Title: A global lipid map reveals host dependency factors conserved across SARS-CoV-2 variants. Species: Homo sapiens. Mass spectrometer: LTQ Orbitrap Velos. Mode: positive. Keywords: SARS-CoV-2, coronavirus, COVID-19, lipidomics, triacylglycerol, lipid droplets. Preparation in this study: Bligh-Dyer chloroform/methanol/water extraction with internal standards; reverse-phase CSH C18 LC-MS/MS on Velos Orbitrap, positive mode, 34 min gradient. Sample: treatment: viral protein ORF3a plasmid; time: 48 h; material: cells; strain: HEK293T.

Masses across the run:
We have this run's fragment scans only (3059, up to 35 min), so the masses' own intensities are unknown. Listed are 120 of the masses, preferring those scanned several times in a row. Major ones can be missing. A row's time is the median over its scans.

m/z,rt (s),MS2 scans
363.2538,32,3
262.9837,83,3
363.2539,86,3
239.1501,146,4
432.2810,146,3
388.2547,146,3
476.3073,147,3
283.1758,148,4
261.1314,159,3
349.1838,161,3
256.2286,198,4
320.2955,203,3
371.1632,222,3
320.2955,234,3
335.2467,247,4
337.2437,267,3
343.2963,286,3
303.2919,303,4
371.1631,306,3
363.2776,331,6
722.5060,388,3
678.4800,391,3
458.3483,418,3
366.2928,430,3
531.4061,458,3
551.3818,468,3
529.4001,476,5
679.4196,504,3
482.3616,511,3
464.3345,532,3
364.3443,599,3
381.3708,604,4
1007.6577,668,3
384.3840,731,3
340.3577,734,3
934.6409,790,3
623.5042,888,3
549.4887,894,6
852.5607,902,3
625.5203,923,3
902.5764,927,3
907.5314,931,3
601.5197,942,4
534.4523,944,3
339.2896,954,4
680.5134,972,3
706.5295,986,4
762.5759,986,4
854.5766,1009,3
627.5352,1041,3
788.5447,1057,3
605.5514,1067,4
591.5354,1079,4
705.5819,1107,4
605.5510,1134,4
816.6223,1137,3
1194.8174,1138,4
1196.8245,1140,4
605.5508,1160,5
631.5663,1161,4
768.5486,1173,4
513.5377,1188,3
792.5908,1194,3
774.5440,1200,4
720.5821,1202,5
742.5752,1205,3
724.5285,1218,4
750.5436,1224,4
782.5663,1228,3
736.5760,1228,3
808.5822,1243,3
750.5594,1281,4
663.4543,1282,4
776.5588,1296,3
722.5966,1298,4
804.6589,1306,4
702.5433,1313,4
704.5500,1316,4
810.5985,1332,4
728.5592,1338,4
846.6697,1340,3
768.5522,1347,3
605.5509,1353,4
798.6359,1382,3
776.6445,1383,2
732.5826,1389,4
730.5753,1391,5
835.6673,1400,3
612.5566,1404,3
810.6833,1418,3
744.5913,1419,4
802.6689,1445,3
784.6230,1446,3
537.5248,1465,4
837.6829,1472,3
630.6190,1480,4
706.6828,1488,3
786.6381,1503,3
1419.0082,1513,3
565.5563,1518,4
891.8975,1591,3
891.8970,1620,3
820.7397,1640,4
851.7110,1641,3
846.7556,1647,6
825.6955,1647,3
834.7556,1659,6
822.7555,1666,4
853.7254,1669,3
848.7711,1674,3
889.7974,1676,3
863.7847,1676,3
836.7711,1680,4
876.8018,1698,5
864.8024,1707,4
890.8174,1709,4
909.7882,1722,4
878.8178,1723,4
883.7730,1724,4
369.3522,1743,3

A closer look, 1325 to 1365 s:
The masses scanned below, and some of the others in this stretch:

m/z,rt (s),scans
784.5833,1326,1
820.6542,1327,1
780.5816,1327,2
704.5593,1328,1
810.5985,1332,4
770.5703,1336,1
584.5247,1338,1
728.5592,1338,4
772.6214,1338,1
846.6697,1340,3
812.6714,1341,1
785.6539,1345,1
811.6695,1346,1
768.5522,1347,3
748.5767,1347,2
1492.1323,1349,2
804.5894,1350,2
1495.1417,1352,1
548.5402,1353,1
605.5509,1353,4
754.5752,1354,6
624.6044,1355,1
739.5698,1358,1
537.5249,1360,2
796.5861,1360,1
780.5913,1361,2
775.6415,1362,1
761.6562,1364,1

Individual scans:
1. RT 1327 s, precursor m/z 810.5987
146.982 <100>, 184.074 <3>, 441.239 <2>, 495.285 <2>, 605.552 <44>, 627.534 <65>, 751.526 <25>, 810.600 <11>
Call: Composition C44H86NNaO8P+; not identified further. This scan alone may not settle the call.
Assigned peaks: m/z 810.600 C44H86NNaO8P+ precursor | m/z 751.526 C41H77NaO8P+ | m/z 605.552 C39H73O4+ | m/z 146.982 C2H5NaO4P+

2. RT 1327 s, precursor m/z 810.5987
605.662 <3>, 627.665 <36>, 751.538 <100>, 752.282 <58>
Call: Composition C44H86NNaO8P+; not identified further. This scan alone may not settle the call. Some main peaks are unassigned, so the spectrum may be mixed.

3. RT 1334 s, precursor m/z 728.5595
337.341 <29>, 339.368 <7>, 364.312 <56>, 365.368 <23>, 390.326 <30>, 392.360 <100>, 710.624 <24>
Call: Best ion formula, uncertain: C41H79NO7P+. This scan alone may not settle the call.

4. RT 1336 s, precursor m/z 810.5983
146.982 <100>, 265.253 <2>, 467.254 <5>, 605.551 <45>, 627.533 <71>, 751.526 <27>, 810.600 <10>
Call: Best ion formula, uncertain: C44H86NNaO8P+. This scan alone may not settle the call.
Assigned peaks: m/z 810.600 C44H86NNaO8P+ precursor | m/z 751.526 C41H77NaO8P+ | m/z 627.533 C39H72NaO4+ | m/z 605.551 C39H73O4+ | m/z 467.254 C23H41NaO6P+ | m/z 146.982 C2H5NaO4P+

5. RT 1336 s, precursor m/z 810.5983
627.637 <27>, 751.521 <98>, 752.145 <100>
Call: Best ion formula, uncertain: C44H86NNaO8P+. This scan alone may not settle the call.

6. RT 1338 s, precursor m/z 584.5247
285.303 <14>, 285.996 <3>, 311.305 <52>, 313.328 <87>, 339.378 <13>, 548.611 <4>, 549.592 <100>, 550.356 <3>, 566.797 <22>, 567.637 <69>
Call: Best ion formula, uncertain: C35H70NO5+. This scan alone may not settle the call. Some main peaks are unassigned, so the spectrum may be mixed.

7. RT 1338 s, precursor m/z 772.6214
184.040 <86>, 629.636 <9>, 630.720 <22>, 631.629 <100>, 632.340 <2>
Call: Best ion formula, uncertain: C44H87NO7P+. Likely class: Glycerophospholipids.
Assigned peaks: m/z 184.040 C11H6NO2+

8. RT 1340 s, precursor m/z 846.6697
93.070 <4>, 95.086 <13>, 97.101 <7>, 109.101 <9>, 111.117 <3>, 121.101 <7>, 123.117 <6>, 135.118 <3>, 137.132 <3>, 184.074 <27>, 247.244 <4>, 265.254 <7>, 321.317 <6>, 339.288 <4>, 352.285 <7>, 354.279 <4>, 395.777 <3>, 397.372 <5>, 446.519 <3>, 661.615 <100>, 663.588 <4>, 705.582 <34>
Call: Small ions: 123.117 C9H15+, 121.101 C9H13+, 109.101 C8H13+, 97.101 C7H13+, 95.086 C7H11+. No formula scored well. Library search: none.

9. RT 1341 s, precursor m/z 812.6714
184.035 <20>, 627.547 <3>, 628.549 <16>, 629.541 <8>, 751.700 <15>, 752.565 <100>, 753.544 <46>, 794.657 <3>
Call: Best ion formula, uncertain: C47H92N2O6P+. The selected precursor is its M+1 isotope peak.

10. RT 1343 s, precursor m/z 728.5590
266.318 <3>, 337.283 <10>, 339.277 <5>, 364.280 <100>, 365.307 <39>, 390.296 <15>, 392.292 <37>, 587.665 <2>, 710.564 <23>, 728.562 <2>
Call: Composition C41H79NO7P+; not identified further. This scan alone may not settle the call.

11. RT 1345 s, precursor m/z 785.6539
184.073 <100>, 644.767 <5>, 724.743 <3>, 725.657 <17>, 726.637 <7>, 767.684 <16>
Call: Lipid: SM 40:2;O2 (C45H89N2O6P, [M+H]+).
Assigned peaks: m/z 184.073 C5H15NO4P+

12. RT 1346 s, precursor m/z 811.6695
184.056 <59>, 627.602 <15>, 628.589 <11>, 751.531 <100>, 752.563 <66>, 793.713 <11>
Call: Best ion formula, uncertain: C47H92N2O6P+. This scan alone may not settle the call. Some main peaks are unassigned, so the spectrum may be mixed.

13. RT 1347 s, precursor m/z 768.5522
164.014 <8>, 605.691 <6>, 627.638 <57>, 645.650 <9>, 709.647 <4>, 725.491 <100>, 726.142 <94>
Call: Composition C41H80NNaO8P+; not identified further. This scan alone may not settle the call. Some main peaks are unassigned, so the spectrum may be mixed.

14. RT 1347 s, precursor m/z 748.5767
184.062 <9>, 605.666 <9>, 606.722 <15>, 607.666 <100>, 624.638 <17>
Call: Best ion formula, uncertain: C41H81NO8P+. The selected precursor is its M+2 isotope peak.

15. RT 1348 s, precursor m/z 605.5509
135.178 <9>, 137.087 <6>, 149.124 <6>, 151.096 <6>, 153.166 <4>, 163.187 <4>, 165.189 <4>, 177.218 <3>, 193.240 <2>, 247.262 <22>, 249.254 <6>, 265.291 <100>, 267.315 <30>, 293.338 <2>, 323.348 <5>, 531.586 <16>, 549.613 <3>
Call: Best ion formula, uncertain: C39H73O4+. This scan alone may not settle the call.

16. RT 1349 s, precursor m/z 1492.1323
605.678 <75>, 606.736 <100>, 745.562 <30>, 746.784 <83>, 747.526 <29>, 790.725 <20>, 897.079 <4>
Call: Best ion formula, uncertain: C82H161N2O16P2+. Another ion of the same compound would help confirm this. Some main peaks are unassigned, so the spectrum may be mixed.

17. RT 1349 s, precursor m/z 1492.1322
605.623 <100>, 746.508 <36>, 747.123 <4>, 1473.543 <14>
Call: Best ion formula, uncertain: C82H161N2O16P2+. Another ion of the same compound would help confirm this. Some main peaks are unassigned, so the spectrum may be mixed.

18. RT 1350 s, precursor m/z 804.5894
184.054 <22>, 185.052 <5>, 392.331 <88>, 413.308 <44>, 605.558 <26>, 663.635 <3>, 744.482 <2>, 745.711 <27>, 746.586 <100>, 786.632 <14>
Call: Best ion formula, uncertain: C47H83NO7P+. This scan alone may not settle the call.
Assigned peaks: m/z 746.586 C45H81NO5P+ | m/z 413.308 C30H39N+• | m/z 392.331 C28H42N+

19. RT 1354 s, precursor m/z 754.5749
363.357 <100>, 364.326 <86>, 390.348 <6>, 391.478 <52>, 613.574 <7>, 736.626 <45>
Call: Composition C43H81NO7P+; not identified further. This scan alone may not settle the call. Some main peaks are unassigned, so the spectrum may be mixed.

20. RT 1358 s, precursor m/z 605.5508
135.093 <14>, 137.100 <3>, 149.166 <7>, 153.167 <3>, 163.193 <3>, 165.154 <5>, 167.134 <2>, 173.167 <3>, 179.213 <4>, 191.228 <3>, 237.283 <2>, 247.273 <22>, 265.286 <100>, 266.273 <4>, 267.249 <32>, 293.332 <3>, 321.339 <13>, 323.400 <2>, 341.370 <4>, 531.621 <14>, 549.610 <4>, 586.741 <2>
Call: Best ion formula, uncertain: C39H73O4+. This scan alone may not settle the call.

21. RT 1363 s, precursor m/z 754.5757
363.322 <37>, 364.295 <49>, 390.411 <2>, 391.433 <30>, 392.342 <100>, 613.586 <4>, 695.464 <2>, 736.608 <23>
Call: Composition C43H81NO7P+; not identified further. This scan alone may not settle the call.

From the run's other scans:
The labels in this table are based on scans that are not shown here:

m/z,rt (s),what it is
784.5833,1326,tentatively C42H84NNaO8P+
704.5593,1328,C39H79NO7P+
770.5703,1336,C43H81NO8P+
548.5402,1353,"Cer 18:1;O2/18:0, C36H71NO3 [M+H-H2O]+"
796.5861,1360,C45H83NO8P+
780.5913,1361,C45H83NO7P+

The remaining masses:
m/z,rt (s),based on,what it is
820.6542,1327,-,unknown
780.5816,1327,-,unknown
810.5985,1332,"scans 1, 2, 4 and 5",probably C44H86NNaO8P+
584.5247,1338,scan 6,tentatively C35H70NO5+ (the spectrum may be mixed)
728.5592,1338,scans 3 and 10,tentatively C41H79NO7P+
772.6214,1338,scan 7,tentatively C44H87NO7P+
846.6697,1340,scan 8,unknown
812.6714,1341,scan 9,perhaps an isotope peak of C47H92N2O6P+
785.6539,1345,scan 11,"SM 40:2;O2, C45H89N2O6P [M+H]+"
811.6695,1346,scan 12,tentatively C47H92N2O6P+ (the spectrum may be mixed)
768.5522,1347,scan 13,probably C41H80NNaO8P+ (the spectrum may be mixed)
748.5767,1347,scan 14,perhaps an isotope peak of C41H81NO8P+
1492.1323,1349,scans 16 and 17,tentatively C82H161N2O16P2+ (the spectrum may be mixed)
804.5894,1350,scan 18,tentatively C47H83NO7P+
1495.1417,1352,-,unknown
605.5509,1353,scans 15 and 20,tentatively C39H73O4+
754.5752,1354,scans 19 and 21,probably C43H81NO7P+ (the spectrum may be mixed)
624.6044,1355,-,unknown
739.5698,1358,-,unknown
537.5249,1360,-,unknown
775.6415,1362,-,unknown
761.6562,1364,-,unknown